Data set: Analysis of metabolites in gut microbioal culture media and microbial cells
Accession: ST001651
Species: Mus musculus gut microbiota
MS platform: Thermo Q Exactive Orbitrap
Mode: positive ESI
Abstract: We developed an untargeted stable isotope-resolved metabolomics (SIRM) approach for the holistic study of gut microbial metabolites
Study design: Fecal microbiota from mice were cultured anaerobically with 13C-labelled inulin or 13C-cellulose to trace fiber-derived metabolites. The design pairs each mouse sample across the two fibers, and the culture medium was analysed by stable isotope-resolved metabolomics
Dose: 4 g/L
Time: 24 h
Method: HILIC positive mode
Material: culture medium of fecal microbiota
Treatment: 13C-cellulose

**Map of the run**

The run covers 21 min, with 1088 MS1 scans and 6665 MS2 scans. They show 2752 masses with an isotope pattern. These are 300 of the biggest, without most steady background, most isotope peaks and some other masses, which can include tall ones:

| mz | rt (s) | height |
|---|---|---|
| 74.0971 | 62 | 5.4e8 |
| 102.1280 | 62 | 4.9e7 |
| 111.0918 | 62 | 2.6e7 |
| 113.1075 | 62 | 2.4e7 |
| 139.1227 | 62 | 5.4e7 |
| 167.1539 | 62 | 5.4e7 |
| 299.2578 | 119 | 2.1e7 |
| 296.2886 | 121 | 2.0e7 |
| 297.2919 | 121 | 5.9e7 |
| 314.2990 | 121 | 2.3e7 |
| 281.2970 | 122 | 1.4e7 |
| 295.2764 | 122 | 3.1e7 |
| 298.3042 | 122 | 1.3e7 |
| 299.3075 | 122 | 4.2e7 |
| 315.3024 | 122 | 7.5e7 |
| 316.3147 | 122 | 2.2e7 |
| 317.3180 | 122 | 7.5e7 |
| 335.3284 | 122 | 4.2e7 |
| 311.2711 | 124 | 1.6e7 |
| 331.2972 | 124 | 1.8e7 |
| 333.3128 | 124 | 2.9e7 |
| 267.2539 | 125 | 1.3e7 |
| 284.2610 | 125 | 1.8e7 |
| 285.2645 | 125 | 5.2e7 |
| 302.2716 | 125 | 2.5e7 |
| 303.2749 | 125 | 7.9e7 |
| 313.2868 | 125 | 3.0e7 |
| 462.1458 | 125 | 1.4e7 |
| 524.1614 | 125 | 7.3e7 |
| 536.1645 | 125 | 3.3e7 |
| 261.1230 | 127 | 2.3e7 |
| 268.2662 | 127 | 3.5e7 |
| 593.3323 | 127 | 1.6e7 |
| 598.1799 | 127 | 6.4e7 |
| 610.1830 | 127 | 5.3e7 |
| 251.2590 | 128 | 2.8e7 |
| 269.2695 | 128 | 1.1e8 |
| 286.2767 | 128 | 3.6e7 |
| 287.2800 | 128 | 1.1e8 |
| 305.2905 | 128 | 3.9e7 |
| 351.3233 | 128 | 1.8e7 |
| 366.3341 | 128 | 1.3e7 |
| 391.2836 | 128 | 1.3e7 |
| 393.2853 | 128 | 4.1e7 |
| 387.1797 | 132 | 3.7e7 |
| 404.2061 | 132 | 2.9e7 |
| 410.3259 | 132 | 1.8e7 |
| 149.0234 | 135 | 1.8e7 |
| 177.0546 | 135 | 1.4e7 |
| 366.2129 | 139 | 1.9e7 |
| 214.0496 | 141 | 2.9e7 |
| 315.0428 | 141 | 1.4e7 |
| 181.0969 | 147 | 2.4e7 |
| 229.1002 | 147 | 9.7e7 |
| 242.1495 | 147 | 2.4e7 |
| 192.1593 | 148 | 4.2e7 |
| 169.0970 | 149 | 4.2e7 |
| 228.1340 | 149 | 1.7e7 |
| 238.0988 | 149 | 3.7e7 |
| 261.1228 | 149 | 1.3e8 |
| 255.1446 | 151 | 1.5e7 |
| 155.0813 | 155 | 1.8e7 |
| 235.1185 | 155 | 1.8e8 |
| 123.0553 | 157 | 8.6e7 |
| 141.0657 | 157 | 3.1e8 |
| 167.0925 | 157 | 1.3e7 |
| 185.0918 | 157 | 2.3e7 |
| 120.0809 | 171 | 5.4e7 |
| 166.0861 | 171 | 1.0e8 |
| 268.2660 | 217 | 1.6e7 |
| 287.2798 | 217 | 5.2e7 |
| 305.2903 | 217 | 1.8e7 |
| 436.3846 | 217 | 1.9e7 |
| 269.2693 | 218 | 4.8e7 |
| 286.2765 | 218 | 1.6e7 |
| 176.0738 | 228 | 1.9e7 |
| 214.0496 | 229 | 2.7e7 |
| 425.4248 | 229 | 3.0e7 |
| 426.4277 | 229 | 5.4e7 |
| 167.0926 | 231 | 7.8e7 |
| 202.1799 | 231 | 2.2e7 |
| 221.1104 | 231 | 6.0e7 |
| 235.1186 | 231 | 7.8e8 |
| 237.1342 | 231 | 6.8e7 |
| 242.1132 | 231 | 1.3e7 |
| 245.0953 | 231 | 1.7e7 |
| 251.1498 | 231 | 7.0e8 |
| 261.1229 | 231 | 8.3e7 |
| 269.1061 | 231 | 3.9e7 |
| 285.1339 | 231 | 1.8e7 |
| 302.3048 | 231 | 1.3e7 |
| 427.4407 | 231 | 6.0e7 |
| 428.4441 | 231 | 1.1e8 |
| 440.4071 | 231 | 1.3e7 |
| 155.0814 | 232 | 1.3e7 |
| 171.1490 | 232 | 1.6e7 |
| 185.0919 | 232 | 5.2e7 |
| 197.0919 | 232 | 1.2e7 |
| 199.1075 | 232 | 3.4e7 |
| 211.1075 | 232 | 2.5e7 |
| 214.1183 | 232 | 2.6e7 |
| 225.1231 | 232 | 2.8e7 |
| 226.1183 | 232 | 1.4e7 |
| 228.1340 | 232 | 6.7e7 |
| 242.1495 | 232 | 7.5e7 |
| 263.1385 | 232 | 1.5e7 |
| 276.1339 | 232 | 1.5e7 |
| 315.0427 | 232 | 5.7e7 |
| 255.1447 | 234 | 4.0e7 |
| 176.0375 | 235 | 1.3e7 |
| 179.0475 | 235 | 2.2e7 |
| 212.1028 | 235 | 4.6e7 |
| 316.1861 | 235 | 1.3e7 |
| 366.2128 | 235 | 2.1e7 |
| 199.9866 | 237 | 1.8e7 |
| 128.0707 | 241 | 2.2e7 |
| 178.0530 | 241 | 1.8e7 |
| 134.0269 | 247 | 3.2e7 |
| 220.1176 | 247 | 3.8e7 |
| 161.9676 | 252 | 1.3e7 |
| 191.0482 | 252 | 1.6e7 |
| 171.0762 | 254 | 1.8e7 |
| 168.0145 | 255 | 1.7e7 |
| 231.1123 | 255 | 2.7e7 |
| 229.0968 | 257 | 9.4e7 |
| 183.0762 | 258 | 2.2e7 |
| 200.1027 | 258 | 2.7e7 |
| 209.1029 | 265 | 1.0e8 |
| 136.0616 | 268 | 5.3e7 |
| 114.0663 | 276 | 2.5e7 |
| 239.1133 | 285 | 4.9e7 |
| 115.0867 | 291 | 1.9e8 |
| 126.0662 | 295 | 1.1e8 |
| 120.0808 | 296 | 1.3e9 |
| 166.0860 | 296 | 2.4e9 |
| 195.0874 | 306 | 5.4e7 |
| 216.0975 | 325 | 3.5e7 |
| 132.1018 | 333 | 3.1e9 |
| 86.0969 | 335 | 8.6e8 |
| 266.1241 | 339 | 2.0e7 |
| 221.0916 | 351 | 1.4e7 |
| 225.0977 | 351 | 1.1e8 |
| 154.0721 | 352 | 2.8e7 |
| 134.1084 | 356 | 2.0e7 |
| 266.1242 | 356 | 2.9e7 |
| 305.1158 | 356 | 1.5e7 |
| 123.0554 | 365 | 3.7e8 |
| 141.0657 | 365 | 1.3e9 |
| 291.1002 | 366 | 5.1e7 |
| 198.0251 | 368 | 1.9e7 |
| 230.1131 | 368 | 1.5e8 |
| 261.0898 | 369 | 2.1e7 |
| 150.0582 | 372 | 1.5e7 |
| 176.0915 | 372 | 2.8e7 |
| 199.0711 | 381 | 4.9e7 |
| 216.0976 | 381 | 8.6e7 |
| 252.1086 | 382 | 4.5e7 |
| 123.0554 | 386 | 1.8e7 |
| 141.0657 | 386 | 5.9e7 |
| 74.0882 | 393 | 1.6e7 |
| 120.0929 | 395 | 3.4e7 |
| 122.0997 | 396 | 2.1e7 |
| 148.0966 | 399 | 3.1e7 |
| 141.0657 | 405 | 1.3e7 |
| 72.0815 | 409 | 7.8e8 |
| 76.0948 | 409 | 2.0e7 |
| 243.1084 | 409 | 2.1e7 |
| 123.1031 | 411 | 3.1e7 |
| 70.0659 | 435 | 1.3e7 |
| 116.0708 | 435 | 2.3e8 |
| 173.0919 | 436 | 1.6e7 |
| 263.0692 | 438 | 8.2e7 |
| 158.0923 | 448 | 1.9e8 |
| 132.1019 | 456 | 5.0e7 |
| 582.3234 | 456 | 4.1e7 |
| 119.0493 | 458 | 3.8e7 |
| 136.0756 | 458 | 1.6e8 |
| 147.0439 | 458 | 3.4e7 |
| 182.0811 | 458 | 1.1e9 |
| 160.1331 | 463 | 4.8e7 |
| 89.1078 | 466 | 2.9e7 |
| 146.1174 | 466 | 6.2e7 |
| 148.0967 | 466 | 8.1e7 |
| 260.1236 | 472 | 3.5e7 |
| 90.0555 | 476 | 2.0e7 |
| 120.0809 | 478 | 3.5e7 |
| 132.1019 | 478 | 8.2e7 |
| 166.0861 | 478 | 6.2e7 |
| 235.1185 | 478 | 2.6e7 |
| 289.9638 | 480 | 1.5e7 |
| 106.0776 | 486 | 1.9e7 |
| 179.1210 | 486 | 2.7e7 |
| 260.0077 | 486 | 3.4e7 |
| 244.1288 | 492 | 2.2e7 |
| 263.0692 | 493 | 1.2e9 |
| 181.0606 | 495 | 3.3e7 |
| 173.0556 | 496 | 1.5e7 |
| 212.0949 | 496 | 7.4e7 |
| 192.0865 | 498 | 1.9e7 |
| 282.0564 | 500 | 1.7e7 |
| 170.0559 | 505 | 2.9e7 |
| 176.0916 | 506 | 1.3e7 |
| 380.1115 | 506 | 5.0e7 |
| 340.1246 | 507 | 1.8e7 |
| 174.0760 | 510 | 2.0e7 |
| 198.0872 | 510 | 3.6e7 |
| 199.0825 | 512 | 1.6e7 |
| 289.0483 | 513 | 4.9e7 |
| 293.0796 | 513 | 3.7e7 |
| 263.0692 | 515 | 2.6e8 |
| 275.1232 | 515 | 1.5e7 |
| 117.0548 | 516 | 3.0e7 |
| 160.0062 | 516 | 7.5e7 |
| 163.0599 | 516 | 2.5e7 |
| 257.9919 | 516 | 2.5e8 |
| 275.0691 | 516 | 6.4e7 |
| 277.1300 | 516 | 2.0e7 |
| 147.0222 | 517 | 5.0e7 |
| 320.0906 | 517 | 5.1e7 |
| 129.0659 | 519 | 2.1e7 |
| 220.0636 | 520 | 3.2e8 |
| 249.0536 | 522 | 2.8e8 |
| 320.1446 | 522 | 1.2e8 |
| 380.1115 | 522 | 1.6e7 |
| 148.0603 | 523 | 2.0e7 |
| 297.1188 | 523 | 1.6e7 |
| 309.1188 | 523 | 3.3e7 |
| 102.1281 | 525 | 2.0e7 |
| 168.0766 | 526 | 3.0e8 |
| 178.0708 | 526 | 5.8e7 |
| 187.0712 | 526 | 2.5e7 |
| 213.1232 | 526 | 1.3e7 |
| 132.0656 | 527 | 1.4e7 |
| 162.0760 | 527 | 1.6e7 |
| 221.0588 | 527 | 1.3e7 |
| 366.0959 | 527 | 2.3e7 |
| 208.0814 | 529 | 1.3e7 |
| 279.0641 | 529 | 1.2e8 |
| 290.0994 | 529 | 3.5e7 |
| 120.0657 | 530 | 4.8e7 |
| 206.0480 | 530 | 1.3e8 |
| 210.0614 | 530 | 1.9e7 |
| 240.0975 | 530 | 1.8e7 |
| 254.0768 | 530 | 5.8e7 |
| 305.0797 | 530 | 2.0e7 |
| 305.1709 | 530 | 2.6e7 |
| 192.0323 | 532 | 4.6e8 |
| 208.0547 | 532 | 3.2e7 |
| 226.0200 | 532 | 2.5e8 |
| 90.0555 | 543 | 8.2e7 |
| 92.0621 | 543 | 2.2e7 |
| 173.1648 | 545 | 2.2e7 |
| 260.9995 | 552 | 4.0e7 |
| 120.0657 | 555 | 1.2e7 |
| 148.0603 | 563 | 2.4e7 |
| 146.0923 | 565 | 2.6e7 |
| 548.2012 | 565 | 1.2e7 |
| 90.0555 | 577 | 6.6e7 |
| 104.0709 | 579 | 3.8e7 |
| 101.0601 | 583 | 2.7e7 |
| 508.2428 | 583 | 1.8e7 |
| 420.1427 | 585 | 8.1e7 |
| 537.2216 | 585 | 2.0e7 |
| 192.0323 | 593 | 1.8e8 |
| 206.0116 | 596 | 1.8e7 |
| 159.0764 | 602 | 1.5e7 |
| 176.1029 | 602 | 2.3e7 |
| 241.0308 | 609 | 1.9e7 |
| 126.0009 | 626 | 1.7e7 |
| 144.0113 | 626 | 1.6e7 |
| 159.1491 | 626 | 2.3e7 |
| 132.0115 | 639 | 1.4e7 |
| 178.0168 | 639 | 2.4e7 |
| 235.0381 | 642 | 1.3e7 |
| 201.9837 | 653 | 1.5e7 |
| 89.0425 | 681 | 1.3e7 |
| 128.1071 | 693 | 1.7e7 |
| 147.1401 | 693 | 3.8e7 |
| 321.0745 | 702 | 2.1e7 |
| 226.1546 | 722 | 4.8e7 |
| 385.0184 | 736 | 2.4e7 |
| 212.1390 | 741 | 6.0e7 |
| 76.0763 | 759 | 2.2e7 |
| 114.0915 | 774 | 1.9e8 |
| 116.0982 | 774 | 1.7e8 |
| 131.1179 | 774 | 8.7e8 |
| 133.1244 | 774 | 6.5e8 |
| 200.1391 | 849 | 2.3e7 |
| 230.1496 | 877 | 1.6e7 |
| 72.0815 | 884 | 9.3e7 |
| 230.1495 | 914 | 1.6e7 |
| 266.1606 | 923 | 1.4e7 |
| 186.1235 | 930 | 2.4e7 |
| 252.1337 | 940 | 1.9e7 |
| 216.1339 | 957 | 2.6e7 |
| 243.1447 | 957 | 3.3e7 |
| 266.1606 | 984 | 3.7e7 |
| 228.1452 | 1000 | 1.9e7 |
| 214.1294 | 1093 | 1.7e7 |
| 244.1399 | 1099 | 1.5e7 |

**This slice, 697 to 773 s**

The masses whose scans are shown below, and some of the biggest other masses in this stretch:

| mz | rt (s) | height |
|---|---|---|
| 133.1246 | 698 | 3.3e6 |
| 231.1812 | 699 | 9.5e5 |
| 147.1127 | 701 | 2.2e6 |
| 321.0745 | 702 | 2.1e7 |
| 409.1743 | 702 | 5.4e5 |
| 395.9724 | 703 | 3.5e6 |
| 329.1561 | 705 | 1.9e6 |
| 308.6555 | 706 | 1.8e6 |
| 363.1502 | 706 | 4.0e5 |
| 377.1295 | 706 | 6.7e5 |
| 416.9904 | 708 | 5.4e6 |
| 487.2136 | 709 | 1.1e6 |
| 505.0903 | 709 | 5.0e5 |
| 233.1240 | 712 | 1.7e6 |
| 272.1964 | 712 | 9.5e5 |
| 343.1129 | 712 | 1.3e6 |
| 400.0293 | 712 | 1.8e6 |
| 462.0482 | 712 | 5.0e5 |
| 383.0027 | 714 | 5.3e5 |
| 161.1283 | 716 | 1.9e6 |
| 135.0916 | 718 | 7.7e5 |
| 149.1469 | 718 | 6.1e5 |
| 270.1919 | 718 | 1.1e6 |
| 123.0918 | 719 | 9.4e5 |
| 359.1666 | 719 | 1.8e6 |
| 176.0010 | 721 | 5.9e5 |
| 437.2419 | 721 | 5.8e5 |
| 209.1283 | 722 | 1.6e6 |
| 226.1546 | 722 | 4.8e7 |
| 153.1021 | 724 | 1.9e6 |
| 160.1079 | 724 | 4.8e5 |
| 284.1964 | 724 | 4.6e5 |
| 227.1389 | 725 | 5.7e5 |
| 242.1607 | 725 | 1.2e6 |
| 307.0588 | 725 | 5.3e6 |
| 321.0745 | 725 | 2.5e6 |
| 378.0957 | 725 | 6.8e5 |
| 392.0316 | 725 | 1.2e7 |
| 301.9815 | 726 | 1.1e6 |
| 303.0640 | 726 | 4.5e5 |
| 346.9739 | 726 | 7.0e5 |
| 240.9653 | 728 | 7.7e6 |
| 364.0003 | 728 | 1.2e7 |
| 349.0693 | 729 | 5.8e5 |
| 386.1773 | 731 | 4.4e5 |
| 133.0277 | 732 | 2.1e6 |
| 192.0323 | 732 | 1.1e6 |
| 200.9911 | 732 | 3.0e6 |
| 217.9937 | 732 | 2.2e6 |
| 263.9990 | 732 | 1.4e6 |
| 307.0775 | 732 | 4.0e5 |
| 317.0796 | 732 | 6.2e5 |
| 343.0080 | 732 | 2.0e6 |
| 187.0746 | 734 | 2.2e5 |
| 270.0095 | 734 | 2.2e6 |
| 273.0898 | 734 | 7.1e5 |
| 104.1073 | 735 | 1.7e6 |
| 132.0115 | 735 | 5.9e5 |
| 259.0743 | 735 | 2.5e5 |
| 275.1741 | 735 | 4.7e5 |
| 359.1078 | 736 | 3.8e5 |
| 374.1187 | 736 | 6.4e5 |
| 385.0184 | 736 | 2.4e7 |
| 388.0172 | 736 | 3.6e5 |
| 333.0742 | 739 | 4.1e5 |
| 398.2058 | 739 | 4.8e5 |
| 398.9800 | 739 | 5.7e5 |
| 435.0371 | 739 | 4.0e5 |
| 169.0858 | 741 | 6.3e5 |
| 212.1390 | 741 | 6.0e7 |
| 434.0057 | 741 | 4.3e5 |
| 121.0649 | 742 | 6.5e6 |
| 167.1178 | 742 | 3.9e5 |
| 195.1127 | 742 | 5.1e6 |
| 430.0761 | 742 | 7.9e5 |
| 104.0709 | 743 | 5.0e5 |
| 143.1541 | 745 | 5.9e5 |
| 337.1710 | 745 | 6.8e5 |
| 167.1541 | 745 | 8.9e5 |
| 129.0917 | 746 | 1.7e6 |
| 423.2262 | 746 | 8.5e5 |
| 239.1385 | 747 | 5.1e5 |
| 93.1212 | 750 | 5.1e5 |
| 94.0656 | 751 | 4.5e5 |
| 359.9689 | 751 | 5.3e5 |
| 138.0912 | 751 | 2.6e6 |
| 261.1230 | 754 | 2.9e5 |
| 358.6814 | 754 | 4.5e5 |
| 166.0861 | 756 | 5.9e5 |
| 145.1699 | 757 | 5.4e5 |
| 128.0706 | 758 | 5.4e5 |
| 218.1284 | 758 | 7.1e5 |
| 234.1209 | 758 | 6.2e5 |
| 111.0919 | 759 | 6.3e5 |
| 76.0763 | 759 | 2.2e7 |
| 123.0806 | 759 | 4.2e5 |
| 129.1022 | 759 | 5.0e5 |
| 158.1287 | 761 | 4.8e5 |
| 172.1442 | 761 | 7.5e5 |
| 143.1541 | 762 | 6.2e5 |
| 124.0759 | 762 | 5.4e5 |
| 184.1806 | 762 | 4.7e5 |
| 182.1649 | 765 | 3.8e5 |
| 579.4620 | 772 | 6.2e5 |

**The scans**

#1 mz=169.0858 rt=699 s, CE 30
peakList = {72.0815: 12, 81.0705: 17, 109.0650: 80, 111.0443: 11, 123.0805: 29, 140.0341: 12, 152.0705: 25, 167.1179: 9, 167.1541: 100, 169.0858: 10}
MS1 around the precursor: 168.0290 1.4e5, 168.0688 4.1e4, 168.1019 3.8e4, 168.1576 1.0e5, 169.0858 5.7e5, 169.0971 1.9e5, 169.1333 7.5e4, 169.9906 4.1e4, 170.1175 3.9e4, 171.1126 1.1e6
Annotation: Likely formula C9H12O3 ([M+H]+, ion C9H13O3+).

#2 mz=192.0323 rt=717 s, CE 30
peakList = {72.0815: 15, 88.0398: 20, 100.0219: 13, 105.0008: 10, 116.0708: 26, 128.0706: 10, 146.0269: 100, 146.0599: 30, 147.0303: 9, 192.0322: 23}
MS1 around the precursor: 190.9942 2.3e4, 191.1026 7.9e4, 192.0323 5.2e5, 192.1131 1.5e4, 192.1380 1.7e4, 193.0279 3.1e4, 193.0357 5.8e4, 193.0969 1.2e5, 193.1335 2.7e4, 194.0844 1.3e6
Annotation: Likely formula C6H9NO4S ([M+H]+, ion C6H10NO4S+). (p = 0.95). Class: Carboxylic acids and derivatives.
Annotated peaks: 72.0815 C4H10N+ | 88.0398 C3H6NO2+ | 100.0219 C4H6NS+ (C2H4O4 lost) | 105.0008 C3H5O2S+ (C3H5NO2 lost) | 116.0708 C5H10NO2+ (CO2S lost) | 128.0706 C6H10NO2+ (O2S lost) | 146.0269 C5H8NO2S+ (CH2O2 lost) | 192.0322 precursor
Candidates for C6H9NO4S [M+H]+, with the chance of each: thiomorpholine-3,5-dicarboxylic acid, O=C(O)C1CSCC(C(=O)O)N1: 0.14 | 2-methyl-1,3-thiazolidine-2,4-dicarboxylic acid, CC1(C(=O)O)NC(C(=O)O)CS1: 0.09 | 2-(carboxymethyl)-1,3-thiazolidine-4-carboxylic acid, O=C(O)CC1NC(C(=O)O)CS1: 0.05 | none of these: 0.72

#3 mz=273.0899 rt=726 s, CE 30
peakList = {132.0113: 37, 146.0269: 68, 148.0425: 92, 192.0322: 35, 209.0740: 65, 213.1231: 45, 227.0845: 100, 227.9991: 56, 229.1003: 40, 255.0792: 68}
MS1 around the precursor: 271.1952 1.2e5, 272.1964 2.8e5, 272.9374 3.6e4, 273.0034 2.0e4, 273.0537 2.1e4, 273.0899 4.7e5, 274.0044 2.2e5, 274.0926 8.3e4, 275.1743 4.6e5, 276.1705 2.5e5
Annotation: Ion formula probably C11H17N2O4S+. (p = 0.80).
Annotated peaks: 132.0113 C4H6NO2S+ | 146.0269 C5H8NO2S+ | 148.0425 C5H10NO2S+ | 192.0322 C6H10NO4S+ (C5H7N lost) | 209.0740 C10H13N2OS+ (CH2O2 + H2O lost) | 213.1231 C10H17N2O3+ (COS lost) | 227.0845 C10H15N2O2S+ (CH2O2 lost) | 229.1003 C10H17N2O2S+ (CO2 lost) | 255.0792 C11H15N2O3S+ (H2O lost)

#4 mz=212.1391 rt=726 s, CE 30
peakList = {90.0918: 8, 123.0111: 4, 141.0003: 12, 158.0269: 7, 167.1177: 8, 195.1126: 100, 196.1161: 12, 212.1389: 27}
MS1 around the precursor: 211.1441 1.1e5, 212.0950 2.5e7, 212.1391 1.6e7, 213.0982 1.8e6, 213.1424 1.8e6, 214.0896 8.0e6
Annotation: Composition C10H18N3O2+; not identified further. (p = 0.93). Class: Carboxylic acids and derivatives.
Annotated peaks: 90.0918 C4H12NO+ | 167.1177 C9H15N2O+ (CH3NO lost) | 195.1126 C10H15N2O2+ (NH3 lost) | 212.1389 precursor
Candidates, with the chance of each: NCCCC1NC(=O)C2CCCN2C1=O as [M+H]+: 0.34 | O=C1C2CCCN2C(=O)C2CCCN12 as [M+NH4]+: 0.07 | none of these: 0.59

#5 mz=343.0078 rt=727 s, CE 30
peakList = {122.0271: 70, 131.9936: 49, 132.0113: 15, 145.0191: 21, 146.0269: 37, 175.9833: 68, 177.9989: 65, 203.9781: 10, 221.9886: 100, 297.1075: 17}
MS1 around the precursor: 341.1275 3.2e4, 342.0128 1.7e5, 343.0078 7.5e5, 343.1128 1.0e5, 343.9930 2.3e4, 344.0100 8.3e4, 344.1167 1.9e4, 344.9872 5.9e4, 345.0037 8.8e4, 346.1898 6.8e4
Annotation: Likely formula C9H14N2O6S3 ([M+H]+, ion C9H15N2O6S3+). (p = 0.93). Class: Carboxylic acids and derivatives.
Annotated peaks: 122.0271 C3H8NO2S+ | 132.0113 C4H6NO2S+ | 146.0269 C5H8NO2S+ | 175.9833 C5H6NO2S2+ | 177.9989 C5H8NO2S2+ | 203.9781 C6H6NO3S2+ | 221.9886 C6H8NO4S2+
Candidates for C9H14N2O6S3 [M+H]+, with the chance of each: NC(CSSCC1(C(=O)O)NC(C(=O)O)CS1)C(=O)O: 0.43 | none of these: 0.57

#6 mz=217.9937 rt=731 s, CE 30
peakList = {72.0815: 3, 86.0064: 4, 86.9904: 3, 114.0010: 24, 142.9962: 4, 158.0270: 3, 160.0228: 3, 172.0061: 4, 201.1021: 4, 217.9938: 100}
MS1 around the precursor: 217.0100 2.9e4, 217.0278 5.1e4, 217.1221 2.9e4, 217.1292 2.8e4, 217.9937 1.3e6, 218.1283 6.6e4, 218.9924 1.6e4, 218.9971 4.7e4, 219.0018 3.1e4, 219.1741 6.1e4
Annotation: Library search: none. Ranked ion formulas (unconfirmed): C7H8NO3S2+, score 0.79. If C7H8NO3S2+: fragments: 172.0061 C6H6NO3S+, 158.0270 C6H8NO2S+, 114.0010 C4H4NOS+, 86.9904 C3H3OS+, 86.0064 C3H4NS+.

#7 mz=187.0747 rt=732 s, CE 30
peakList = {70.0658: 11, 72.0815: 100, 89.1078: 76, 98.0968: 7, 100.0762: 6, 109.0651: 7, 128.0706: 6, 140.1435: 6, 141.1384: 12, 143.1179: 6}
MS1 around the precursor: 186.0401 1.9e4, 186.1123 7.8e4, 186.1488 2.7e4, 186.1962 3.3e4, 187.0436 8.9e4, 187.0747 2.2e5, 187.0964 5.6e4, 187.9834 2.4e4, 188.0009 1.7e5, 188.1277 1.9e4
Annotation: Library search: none. No confident formula. By mass alone: 109.0651 C7H9O+, 98.0968 C6H12N+, 89.1078 C4H13N2+, 72.0815 C4H10N+, 70.0658 C4H8N+.

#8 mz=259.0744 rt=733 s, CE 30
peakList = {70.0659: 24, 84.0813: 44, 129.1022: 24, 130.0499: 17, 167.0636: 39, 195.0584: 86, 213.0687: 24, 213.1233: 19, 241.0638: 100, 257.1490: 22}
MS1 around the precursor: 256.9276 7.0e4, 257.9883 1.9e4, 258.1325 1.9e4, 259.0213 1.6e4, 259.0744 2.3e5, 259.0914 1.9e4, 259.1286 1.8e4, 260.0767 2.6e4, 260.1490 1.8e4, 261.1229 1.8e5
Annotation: Ion formula probably C10H15N2O4S+. (p = 0.65).
Annotated peaks: 70.0659 C4H8N+ | 84.0813 C5H10N+ | 129.1022 C6H13N2O+ | 130.0499 C5H8NO3+ | 167.0636 C8H11N2S+ (C2H4O4 lost) | 195.0584 C9H11N2OS+ (CH2O2 + H2O lost) | 213.0687 C9H13N2O2S+ (CH2O2 lost) | 241.0638 C10H13N2O3S+ (H2O lost)

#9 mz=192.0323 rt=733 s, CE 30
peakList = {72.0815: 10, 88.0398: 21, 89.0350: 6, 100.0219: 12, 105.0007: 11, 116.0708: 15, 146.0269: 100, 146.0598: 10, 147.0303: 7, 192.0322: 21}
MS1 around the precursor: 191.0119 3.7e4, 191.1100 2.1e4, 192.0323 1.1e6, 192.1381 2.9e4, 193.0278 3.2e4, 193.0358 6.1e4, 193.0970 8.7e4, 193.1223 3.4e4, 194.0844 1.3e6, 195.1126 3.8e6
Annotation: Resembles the [M+H]+ spectrum of a known compound (CC(NC(CS)C(=O)O)C(=O)O, m/z 194.0482); the precursor differs by -H2. That gives C6H9NO4S ([M+H]+). The link is tentative.
Annotated peaks: 88.0398 C3H6NO2+ | 100.0219 C4H6NS+ (C2H4O4 lost) | 105.0007 C3H5O2S+ (C3H5NO2 lost) | 146.0269 C5H8NO2S+ (CH2O2 lost) | 192.0322 precursor

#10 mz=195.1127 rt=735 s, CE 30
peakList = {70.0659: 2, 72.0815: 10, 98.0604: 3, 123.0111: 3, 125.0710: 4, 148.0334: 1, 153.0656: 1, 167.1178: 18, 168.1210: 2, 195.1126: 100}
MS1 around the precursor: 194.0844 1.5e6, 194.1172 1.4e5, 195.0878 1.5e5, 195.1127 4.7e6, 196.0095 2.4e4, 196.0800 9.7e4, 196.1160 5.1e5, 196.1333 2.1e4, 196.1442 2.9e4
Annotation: Composition C10H15N2O2+; not identified further. (p = 0.99).
Annotated peaks: 70.0659 C4H8N+ | 72.0815 C4H10N+ | 98.0604 C5H8NO+ (C5H7NO lost) | 125.0710 C6H9N2O+ (C4H6O lost) | 167.1178 C9H15N2O+ (CO lost) | 195.1126 precursor

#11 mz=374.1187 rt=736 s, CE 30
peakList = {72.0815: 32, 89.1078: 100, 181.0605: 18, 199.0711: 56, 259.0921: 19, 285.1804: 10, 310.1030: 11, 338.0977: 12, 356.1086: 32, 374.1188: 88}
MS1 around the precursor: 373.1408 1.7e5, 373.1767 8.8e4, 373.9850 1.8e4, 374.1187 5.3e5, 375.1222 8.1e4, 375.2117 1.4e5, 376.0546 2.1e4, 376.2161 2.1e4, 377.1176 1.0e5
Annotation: Ion formula probably C14H20N3O9+. (p = 0.79).
Annotated peaks: 72.0815 C4H10N+ | 89.1078 C4H13N2+ | 181.0605 C8H9N2O3+ | 199.0711 C8H11N2O4+ | 259.0921 C10H15N2O6+ | 310.1030 C13H16N3O6+ (CH2O2 + H2O lost) | 338.0977 C14H16N3O7+ (2 H2O lost) | 356.1086 C14H18N3O8+ (H2O lost) | 374.1188 precursor

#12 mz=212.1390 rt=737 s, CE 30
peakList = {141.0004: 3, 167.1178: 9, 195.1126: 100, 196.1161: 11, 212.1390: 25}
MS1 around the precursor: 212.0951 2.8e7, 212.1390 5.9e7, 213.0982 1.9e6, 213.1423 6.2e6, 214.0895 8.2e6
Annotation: Composition C10H18N3O2+; not identified further. (p = 0.93). Class: Carboxylic acids and derivatives.
Annotated peaks: 167.1178 C9H15N2O+ (CH3NO lost) | 195.1126 C10H15N2O2+ (NH3 lost) | 212.1390 precursor
Candidates, with the chance of each: NCCCC1NC(=O)C2CCCN2C1=O as [M+H]+: 0.34 | O=C1C2CCCN2C(=O)C2CCCN12 as [M+NH4]+: 0.07 | none of these: 0.59

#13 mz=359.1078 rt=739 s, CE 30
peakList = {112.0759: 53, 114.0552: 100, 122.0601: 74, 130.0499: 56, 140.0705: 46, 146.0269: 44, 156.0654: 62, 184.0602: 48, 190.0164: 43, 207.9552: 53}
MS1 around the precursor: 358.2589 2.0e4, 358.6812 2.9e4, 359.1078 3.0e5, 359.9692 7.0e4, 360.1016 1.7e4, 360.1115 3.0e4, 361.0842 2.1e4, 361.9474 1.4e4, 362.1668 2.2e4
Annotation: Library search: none. No confident formula. By mass alone: 140.0705 C7H10NO2+, 130.0499 C5H8NO3+, 122.0601 C7H8NO+, 114.0552 C5H8NO2+, 112.0759 C6H10NO+.

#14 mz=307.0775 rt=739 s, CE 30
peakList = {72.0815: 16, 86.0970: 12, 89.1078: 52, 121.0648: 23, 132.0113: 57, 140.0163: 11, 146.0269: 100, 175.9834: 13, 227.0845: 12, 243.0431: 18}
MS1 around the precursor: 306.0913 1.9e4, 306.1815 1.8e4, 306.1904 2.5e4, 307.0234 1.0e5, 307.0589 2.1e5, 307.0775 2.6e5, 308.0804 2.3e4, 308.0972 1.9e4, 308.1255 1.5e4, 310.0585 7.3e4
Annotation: Ion formula probably C11H19N2O4S2+. (p = 0.60) The spectrum may be mixed.
Annotated peaks: 72.0815 C4H10N+ | 86.0970 C5H12N+ | 89.1078 C4H13N2+ | 121.0648 C8H9O+ | 132.0113 C4H6NO2S+ | 140.0163 C6H6NOS+ | 146.0269 C5H8NO2S+ | 175.9834 C5H6NO2S2+ | 227.0845 C10H15N2O2S+ (CH4O2S lost) | 243.0431 C9H11N2O4S+

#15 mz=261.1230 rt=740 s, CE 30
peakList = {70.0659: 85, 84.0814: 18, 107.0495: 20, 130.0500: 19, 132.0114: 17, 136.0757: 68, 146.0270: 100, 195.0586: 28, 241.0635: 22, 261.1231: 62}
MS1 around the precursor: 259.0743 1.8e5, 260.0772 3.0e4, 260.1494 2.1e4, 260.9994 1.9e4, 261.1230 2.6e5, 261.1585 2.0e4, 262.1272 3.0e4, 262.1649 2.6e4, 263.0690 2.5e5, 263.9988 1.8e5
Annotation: Composition C14H17N2O3+; not identified further. (p = 1.00).
Annotated peaks: 70.0659 C4H8N+ | 84.0814 C5H10N+ | 107.0495 C7H7O+ | 130.0500 C5H8NO3+ | 136.0757 C8H10NO+ | 261.1231 precursor

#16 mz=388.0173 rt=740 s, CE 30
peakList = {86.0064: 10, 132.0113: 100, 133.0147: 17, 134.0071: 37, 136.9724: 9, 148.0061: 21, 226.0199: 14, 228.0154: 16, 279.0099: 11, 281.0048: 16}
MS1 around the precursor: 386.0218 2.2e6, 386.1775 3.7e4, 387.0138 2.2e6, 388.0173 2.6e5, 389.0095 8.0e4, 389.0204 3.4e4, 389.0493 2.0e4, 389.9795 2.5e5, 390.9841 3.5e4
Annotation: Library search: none. No confident formula.

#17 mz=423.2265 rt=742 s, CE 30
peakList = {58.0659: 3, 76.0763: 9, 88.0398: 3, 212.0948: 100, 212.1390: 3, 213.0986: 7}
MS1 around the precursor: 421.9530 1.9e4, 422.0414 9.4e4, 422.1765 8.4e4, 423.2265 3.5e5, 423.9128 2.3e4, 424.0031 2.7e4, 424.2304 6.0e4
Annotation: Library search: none. Ranked ion formulas (unconfirmed): C17H35N4O6S+, score 0.09. By mass alone: 76.0763 C3H10NO+.

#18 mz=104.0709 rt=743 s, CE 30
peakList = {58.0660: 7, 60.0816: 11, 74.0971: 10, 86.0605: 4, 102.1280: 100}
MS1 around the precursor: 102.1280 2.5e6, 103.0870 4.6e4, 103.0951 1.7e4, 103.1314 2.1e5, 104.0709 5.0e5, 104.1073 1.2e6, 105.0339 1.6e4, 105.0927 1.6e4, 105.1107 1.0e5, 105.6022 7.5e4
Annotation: Ion formula probably C4H10NO2+. The spectrum may be mixed.

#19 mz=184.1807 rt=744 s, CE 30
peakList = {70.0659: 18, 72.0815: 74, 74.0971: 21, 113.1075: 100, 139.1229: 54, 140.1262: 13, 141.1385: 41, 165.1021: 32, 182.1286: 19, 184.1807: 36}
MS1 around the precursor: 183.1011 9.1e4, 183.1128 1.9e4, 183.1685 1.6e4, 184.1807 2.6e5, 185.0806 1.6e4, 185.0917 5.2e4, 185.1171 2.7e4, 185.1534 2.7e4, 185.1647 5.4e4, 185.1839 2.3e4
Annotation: Likely formula C10H21N3 ([M+H]+, ion C10H22N3+). (p = 0.74).
Annotated peaks: 70.0659 C4H8N+ | 72.0815 C4H10N+ | 74.0971 C4H12N+ | 113.1075 C6H13N2+ (C4H9N lost) | 139.1229 C8H15N2+ (C2H7N lost) | 141.1385 C8H17N2+ (C2H5N lost) | 184.1807 precursor

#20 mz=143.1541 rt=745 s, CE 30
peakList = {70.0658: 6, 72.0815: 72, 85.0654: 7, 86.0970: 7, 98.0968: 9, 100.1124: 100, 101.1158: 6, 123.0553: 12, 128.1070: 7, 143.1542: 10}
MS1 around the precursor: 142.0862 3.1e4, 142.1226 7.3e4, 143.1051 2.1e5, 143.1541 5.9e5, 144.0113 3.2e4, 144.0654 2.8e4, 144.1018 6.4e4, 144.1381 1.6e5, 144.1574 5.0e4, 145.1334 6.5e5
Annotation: Composition C8H19N2+; not identified further. (p = 0.99).
Annotated peaks: 70.0658 C4H8N+ (C4H11N lost) | 72.0815 C4H10N+ (C4H9N lost) | 86.0970 C5H12N+ (C3H7N lost) | 98.0968 C6H12N+ (C2H7N lost) | 100.1124 C6H14N+ (C2H5N lost) | 143.1542 precursor

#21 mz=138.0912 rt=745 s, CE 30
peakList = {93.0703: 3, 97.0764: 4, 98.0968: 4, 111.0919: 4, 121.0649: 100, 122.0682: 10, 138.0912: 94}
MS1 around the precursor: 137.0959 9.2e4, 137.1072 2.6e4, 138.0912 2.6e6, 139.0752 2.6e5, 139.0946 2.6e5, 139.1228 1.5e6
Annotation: Composition C8H12NO+; not identified further. (p = 1.00).
Annotated peaks: 121.0649 C8H9O+ (NH3 lost) | 138.0912 precursor

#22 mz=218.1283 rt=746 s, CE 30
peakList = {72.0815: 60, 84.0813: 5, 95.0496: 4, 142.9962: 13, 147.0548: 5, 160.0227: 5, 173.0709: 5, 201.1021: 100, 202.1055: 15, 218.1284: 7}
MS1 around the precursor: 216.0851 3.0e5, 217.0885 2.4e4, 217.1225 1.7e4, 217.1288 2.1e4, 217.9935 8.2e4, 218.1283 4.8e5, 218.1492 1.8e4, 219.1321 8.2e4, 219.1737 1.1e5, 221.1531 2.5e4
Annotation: Likely formula C12H15N3O ([M+H]+, ion C12H16N3O+). (p = 0.95).
Annotated peaks: 72.0815 C4H10N+ | 84.0813 C5H10N+ | 95.0496 C6H7O+ | 147.0548 C8H7N2O+ (C4H9N lost) | 173.0709 C10H9N2O+ (C2H7N lost) | 201.1021 C12H13N2O+ (NH3 lost) | 218.1284 precursor
Candidates for C12H15N3O [M+H]+, with the chance of each: 3-(4-aminobutyl)quinazolin-4-one, NCCCCn1cnc2ccccc2c1=O: 0.12 | N-(4-aminobutyl)-4-cyanobenzamide, N#Cc1ccc(C(=O)NCCCCN)cc1 (in silico): 0.04 | none of these: 0.84

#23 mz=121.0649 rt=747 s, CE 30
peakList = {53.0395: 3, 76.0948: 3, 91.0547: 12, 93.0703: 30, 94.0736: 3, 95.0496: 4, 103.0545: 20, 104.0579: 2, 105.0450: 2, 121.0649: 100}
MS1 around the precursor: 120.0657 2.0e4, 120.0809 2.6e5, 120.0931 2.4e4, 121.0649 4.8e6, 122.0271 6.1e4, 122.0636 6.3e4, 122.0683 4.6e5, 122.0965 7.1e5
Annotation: Composition C8H9O+; not identified further. (p = 1.00).
Annotated peaks: 53.0395 C4H5+ (C4H4O lost) | 91.0547 C7H7+ (CH2O lost) | 93.0703 C7H9+ (CO lost) | 95.0496 C6H7O+ (C2H2 lost) | 103.0545 C8H7+ (H2O lost) | 121.0649 precursor

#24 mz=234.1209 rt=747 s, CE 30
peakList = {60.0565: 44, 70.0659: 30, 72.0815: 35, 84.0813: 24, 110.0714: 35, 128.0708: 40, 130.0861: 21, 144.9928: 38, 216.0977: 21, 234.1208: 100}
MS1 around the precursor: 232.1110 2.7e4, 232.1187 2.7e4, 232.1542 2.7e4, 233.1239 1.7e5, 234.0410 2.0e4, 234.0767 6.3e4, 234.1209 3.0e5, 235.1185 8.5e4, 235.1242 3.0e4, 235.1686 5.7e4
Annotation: Composition C10H17N3NaO2+; not identified further. Another ion of the same compound would help confirm this. (p = 0.91).
Annotated peaks: 70.0659 C4H8N+ | 72.0815 C4H10N+ | 84.0813 C5H10N+ | 110.0714 C5H8N3+ | 128.0708 C6H10NO2+ | 130.0861 C6H12NO2+ | 234.1208 precursor

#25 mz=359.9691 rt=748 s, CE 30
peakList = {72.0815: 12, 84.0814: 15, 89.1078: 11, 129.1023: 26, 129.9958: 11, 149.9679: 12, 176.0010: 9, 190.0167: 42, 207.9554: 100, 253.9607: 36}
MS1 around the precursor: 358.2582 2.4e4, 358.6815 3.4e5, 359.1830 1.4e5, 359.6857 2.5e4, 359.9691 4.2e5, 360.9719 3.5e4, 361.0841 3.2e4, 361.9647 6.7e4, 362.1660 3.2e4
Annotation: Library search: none. No confident formula. By mass alone: 129.1023 C6H13N2O+, 89.1078 C4H13N2+, 84.0814 C5H10N+, 72.0815 C4H10N+.

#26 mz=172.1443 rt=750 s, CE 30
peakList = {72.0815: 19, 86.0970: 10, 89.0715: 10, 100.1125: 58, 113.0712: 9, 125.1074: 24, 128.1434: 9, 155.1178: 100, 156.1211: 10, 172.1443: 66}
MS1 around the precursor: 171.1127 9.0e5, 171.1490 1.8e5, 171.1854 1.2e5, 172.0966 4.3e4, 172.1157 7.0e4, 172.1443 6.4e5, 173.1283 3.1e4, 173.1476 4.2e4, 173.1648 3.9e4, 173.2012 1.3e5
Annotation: Composition C8H18N3O+; not identified further. (p = 0.97).
Annotated peaks: 72.0815 C4H10N+ | 86.0970 C5H12N+ (C3H6N2O lost) | 89.0715 C3H9N2O+ (C5H9N lost) | 100.1125 C6H14N+ (C2H4N2O lost) | 113.0712 C5H9N2O+ (C3H9N lost) | 125.1074 C7H13N2+ (CH5NO lost) | 155.1178 C8H15N2O+ (NH3 lost) | 172.1443 precursor

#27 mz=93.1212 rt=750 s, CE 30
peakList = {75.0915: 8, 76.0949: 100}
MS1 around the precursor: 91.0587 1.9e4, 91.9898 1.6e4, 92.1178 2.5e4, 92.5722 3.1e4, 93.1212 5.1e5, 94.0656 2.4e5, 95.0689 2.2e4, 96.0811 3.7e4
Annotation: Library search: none. No confident formula. Losses from the precursor: NH3 to 76.0949.

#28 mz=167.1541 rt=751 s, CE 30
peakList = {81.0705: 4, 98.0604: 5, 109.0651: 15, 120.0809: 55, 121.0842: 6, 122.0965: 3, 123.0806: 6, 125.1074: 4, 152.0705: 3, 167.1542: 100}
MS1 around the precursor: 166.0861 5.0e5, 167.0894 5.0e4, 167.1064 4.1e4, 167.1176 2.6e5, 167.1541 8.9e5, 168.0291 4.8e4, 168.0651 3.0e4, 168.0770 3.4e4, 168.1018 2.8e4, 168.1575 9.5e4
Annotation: Ion formula probably C10H19N2+. This spectrum alone may not be enough to confirm it.

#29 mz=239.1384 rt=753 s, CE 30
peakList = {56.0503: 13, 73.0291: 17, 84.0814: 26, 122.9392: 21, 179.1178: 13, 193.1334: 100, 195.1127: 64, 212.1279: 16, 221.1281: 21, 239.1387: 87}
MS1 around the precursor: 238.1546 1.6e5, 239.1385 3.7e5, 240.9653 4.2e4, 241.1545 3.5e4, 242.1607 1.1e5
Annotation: Ion formula probably C12H19N2O3+. (p = 0.82).
Annotated peaks: 56.0503 C3H6N+ | 73.0291 C3H5O2+ | 84.0814 C5H10N+ | 179.1178 C10H15N2O+ (C2H4O2 lost) | 193.1334 C11H17N2O+ (CH2O2 lost) | 195.1127 C10H15N2O2+ (C2H4O lost) | 212.1279 C11H18NO3+ (HCN lost) | 221.1281 C12H17N2O2+ (H2O lost) | 239.1387 precursor

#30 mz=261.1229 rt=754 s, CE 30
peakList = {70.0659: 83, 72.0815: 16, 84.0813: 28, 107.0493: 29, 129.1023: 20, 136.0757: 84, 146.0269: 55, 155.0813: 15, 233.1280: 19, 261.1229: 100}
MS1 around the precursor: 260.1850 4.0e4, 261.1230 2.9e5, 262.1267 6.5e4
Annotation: [M+H]+ of C14H16N2O3: cyclo(tyrosyl-prolyl), O=C1NC(Cc2ccc(O)cc2)C(=O)N2CCCC12, or an isomer much like it. (p = 0.96).
Annotated peaks: 70.0659 C4H8N+ | 72.0815 C4H10N+ | 84.0813 C5H10N+ | 107.0493 C7H7O+ | 129.1023 C6H13N2O+ | 136.0757 C8H10NO+ | 155.0813 C7H11N2O2+ | 233.1280 C13H17N2O2+ (CO lost) | 261.1229 precursor
Candidates for C14H16N2O3 [M+H]+, with the chance of each: cyclo(tyrosyl-prolyl), O=C1NC(Cc2ccc(O)cc2)C(=O)N2CCCC12: 0.15 | none of these: 0.85

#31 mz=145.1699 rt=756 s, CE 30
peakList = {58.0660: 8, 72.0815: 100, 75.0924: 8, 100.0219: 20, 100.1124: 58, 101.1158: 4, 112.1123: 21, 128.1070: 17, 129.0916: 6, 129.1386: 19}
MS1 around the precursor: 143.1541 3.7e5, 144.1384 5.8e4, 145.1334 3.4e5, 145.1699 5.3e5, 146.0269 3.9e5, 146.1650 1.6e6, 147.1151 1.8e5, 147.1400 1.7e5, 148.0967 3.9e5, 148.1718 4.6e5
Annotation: Ion formula probably C8H21N2+. This spectrum alone may not be enough to confirm it. (p = 0.80).
Annotated peaks: 58.0660 C3H8N+ (C5H13N lost) | 72.0815 C4H10N+ (C4H11N lost) | 75.0924 C3H11N2+ (C5H10 lost) | 100.1124 C6H14N+ (C2H7N lost) | 129.1386 C7H17N2+ (CH4 lost)

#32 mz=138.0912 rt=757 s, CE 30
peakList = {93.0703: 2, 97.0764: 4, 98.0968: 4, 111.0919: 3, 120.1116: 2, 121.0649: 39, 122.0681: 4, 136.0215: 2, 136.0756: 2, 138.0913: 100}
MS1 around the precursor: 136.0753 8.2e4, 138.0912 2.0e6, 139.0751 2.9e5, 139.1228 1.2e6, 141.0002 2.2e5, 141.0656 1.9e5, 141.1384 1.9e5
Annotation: Composition C8H12NO+; not identified further. (p = 1.00).
Annotated peaks: 93.0703 C7H9+ (CH3NO lost) | 121.0649 C8H9O+ (NH3 lost) | 138.0913 precursor
Candidates for C8H11NO [M+H]+, with the chance of each: Tyramine, NCCc1ccc(O)cc1: 0.29 | none of these: 0.71

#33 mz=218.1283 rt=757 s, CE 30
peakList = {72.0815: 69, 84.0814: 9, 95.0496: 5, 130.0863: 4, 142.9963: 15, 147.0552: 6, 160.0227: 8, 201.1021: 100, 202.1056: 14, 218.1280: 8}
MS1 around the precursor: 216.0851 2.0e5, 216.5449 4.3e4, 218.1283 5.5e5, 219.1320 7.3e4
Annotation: Likely formula C12H15N3O ([M+H]+, ion C12H16N3O+). (p = 0.95).
Annotated peaks: 72.0815 C4H10N+ | 84.0814 C5H10N+ | 95.0496 C6H7O+ | 147.0552 C8H7N2O+ (C4H9N lost) | 201.1021 C12H13N2O+ (NH3 lost) | 218.1280 precursor
Candidates for C12H15N3O [M+H]+, with the chance of each: 3-(4-aminobutyl)quinazolin-4-one, NCCCCn1cnc2ccccc2c1=O: 0.12 | N-(4-aminobutyl)-4-cyanobenzamide, N#Cc1ccc(C(=O)NCCCCN)cc1 (in silico): 0.04 | none of these: 0.84

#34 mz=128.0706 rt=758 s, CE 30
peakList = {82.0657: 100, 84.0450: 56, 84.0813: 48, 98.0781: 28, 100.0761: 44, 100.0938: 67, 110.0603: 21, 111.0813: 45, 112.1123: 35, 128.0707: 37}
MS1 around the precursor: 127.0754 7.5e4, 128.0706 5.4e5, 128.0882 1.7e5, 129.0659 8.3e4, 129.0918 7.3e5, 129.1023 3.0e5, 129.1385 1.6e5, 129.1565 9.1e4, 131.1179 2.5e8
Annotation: Ion formula probably C6H10NO2+. This spectrum alone may not be enough to confirm it. (p = 0.82).
Annotated peaks: 82.0657 C5H8N+ (CH2O2 lost) | 84.0450 C4H6NO+ (C2H4O lost) | 84.0813 C5H10N+ (CO2 lost) | 100.0761 C5H10NO+ (CO lost) | 110.0603 C6H8NO+ (H2O lost) | 128.0707 precursor

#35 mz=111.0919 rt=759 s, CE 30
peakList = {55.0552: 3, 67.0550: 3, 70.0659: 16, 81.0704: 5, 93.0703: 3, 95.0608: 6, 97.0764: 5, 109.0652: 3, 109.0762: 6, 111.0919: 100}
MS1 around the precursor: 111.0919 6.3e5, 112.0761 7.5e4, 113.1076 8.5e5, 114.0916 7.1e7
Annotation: Composition C6H11N2+; not identified further. (p = 1.00).
Annotated peaks: 55.0552 C4H7+ (C2H4N2 lost) | 67.0550 C5H7+ (CH4N2 lost) | 70.0659 C4H8N+ (C2H3N lost) | 95.0608 C5H7N2+ (CH4 lost) | 97.0764 C5H9N2+ (CH2 lost) | 111.0919 precursor

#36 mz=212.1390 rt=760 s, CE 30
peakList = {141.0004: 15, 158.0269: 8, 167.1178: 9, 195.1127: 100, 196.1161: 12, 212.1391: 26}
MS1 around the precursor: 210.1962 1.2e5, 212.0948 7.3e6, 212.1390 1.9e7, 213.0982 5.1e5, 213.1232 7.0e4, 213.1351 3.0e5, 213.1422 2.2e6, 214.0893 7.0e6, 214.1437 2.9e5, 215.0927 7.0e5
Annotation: Composition C10H18N3O2+; not identified further. (p = 0.93). Class: Carboxylic acids and derivatives.
Annotated peaks: 167.1178 C9H15N2O+ (CH3NO lost) | 195.1127 C10H15N2O2+ (NH3 lost) | 212.1391 precursor
Candidates, with the chance of each: NCCCC1NC(=O)C2CCCN2C1=O as [M+H]+: 0.34 | O=C1C2CCCN2C(=O)C2CCCN12 as [M+NH4]+: 0.07 | none of these: 0.59

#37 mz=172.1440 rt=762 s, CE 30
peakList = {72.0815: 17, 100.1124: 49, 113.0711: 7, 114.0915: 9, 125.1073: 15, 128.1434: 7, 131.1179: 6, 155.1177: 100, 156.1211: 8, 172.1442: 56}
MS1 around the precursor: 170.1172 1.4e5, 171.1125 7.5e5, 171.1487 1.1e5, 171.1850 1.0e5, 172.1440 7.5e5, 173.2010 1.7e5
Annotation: Composition C8H18N3O+; not identified further. (p = 0.97).
Annotated peaks: 72.0815 C4H10N+ | 100.1124 C6H14N+ (C2H4N2O lost) | 113.0711 C5H9N2O+ (C3H9N lost) | 114.0915 C6H12NO+ (C2H6N2 lost) | 125.1073 C7H13N2+ (CH5NO lost) | 131.1179 C6H15N2O+ (C2H3N lost) | 155.1177 C8H15N2O+ (NH3 lost) | 172.1442 precursor

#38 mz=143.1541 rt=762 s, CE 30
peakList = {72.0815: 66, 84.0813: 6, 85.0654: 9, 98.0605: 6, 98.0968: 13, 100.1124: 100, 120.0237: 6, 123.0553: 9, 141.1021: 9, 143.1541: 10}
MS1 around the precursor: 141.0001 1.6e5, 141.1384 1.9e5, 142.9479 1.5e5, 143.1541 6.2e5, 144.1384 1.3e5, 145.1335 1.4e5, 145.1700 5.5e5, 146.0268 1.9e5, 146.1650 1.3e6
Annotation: Composition C8H19N2+; not identified further. (p = 0.99).
Annotated peaks: 72.0815 C4H10N+ (C4H9N lost) | 84.0813 C5H10N+ (C3H9N lost) | 98.0968 C6H12N+ (C2H7N lost) | 100.1124 C6H14N+ (C2H5N lost) | 143.1541 precursor

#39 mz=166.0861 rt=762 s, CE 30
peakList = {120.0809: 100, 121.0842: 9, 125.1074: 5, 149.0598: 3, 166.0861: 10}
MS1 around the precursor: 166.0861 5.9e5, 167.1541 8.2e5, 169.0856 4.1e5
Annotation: Neutral formula C9H11NO2 ([M+H]+); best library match Phenylalanine, SMILES NC(Cc1ccccc1)C(=O)O.
Annotated peaks: 120.0809 C8H10N+ (CH2O2 lost) | 149.0598 C9H9O2+ (NH3 lost) | 166.0861 precursor

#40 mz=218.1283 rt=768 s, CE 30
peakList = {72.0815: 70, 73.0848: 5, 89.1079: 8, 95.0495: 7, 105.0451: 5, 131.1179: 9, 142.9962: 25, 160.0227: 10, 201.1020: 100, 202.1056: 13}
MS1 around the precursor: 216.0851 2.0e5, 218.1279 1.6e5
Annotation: Likely formula C12H15N3O ([M+H]+, ion C12H16N3O+). (p = 0.95).
Annotated peaks: 72.0815 C4H10N+ | 95.0495 C6H7O+ | 105.0451 C6H5N2+ | 201.1020 C12H13N2O+ (NH3 lost)
Candidates for C12H15N3O [M+H]+, with the chance of each: 3-(4-aminobutyl)quinazolin-4-one, NCCCCn1cnc2ccccc2c1=O: 0.12 | N-(4-aminobutyl)-4-cyanobenzamide, N#Cc1ccc(C(=O)NCCCCN)cc1 (in silico): 0.04 | none of these: 0.84

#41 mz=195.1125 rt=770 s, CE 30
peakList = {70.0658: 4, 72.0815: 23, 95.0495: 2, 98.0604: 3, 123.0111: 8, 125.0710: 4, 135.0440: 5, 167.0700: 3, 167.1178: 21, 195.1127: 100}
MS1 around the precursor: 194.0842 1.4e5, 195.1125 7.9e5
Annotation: Comes out with scan 36, whose fragments include this mass, so it may be a piece broken off in the ion source. From this scan alone: Composition C10H15N2O2+; not identified further. (p = 0.99).
Annotated peaks: 70.0658 C4H8N+ | 72.0815 C4H10N+ | 95.0495 C6H7O+ | 98.0604 C5H8NO+ (C5H7NO lost) | 125.0710 C6H9N2O+ (C4H6O lost) | 135.0440 C8H7O2+ (C2H8N2 lost) | 167.1178 C9H15N2O+ (CO lost) | 195.1127 precursor

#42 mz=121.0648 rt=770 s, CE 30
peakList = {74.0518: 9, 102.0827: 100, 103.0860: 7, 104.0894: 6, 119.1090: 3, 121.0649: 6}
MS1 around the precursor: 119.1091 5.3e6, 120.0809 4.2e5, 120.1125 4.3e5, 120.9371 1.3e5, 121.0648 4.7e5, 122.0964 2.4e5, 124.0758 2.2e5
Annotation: Composition C8H9O+; not identified further. Some main peaks are unassigned, so the spectrum may be mixed.

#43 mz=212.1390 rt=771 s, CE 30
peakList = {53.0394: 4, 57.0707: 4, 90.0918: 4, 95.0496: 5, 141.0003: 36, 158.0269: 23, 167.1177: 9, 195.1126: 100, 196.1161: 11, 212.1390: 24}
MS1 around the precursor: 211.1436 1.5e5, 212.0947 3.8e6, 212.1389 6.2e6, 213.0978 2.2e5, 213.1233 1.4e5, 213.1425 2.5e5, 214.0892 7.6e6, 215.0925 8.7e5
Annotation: Composition C10H18N3O2+; not identified further. (p = 0.93). Class: Carboxylic acids and derivatives.
Annotated peaks: 57.0707 C4H9+ | 90.0918 C4H12NO+ | 95.0496 C6H7O+ | 167.1177 C9H15N2O+ (CH3NO lost) | 195.1126 C10H15N2O2+ (NH3 lost) | 212.1390 precursor
Candidates, with the chance of each: NCCCC1NC(=O)C2CCCN2C1=O as [M+H]+: 0.34 | O=C1C2CCCN2C(=O)C2CCCN12 as [M+NH4]+: 0.07 | none of these: 0.59

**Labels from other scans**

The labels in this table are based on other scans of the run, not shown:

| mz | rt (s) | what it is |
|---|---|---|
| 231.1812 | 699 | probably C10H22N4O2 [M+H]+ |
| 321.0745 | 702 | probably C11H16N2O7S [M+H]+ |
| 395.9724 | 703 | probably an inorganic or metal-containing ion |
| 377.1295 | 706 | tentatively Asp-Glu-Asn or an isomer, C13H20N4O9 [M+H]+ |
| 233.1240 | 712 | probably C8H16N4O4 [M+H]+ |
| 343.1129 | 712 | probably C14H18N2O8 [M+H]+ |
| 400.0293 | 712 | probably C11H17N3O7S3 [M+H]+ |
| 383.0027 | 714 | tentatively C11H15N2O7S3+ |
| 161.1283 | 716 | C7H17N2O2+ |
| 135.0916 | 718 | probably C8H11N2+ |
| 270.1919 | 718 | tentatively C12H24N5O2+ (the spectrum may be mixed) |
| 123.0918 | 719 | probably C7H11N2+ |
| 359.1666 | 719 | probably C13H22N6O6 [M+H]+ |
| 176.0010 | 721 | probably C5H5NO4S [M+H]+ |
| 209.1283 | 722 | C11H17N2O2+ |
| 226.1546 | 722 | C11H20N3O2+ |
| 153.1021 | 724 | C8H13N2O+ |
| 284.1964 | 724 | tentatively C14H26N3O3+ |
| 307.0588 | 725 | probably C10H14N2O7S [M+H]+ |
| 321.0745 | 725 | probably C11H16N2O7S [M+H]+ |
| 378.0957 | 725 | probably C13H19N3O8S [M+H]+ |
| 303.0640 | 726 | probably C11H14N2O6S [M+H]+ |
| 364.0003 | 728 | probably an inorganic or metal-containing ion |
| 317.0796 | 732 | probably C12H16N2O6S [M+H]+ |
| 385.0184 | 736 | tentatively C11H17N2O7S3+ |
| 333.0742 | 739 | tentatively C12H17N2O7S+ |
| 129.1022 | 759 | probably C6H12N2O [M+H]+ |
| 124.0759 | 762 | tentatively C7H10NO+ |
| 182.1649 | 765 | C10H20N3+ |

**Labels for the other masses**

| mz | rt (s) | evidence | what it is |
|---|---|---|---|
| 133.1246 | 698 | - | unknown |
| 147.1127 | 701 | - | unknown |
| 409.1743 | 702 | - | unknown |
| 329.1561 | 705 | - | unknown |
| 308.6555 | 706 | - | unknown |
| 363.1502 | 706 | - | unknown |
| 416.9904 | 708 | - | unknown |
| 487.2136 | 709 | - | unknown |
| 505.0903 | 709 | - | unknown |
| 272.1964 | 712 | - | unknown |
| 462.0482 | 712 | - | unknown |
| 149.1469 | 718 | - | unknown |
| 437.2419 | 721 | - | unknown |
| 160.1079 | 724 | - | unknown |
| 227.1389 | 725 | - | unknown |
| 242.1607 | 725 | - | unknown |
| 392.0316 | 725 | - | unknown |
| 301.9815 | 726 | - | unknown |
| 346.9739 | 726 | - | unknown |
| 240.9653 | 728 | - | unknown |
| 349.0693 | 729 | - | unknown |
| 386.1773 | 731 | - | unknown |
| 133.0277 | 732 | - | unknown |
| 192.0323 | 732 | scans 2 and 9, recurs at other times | probably C6H9NO4S [M+H]+ (perhaps background, or a peak's tail) |
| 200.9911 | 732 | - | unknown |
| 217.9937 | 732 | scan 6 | unknown |
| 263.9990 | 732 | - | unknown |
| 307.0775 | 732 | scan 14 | tentatively C11H19N2O4S2+ (the spectrum may be mixed) |
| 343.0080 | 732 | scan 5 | probably C9H14N2O6S3 [M+H]+ |
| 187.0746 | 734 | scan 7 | unknown |
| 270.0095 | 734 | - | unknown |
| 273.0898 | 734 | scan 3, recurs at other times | tentatively C11H17N2O4S+ (perhaps background, or a peak's tail) |
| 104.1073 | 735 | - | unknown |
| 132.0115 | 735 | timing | probably an in-source fragment of the molecule that gives 343.0080 (C9H14N2O6S3) |
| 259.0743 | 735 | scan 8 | tentatively C10H15N2O4S+ |
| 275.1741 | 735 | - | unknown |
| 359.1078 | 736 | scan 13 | unknown |
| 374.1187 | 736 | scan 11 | tentatively C14H20N3O9+ |
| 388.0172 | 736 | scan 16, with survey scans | probably an isotope peak of 385.0184 |
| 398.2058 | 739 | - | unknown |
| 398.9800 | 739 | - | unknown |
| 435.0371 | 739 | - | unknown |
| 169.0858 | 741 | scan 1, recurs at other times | probably C9H12O3 [M+H]+ (perhaps background, or a peak's tail) |
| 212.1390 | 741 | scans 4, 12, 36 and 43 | C10H18N3O2+ |
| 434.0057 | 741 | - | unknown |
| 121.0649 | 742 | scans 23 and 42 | C8H9O+ |
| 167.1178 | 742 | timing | probably an in-source fragment of the molecule that gives 195.1127 (C10H15N2O2+) |
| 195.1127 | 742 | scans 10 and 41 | C10H15N2O2+ |
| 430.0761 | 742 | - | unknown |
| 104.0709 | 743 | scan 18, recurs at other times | tentatively C4H10NO2+ (the spectrum may be mixed) (perhaps background, or a peak's tail) |
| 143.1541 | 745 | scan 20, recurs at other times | C8H19N2+ (perhaps background, or a peak's tail) |
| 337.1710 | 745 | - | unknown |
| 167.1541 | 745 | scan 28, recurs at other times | tentatively C10H19N2+ (perhaps background, or a peak's tail) |
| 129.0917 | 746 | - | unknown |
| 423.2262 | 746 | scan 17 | unknown |
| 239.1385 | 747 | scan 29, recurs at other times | tentatively C12H19N2O3+ (perhaps background, or a peak's tail) |
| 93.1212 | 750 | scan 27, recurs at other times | unknown (perhaps background, or a peak's tail) |
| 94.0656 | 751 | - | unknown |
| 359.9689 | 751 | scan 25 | unknown |
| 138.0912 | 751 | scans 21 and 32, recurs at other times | C8H12NO+ (perhaps background, or a peak's tail) |
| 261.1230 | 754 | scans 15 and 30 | cyclo(tyrosyl-prolyl) or an isomer, C14H16N2O3 [M+H]+ |
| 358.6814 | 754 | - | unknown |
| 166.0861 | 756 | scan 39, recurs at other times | putatively Phenylalanine, C9H11NO2 [M+H]+ (perhaps background, or a peak's tail) |
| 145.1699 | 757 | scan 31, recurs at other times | tentatively C8H21N2+ (perhaps background, or a peak's tail) |
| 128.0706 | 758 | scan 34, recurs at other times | tentatively C6H10NO2+ (perhaps background, or a peak's tail) |
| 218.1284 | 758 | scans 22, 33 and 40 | probably C12H15N3O [M+H]+ |
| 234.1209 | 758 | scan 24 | probably C10H17N3NaO2+ |
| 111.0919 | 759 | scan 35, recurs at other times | C6H11N2+ (perhaps background, or a peak's tail) |
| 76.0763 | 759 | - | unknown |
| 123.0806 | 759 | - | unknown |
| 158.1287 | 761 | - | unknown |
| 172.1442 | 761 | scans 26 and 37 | C8H18N3O+ |
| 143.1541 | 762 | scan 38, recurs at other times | C8H19N2+ (perhaps background, or a peak's tail) |
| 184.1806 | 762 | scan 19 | probably C10H21N3 [M+H]+ |
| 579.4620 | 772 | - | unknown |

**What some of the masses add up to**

- At 732 s, 2 masses probably come from one molecule, C9H14N2O6S3: 343.0080 [M+H]+ and 132.0115 fragment.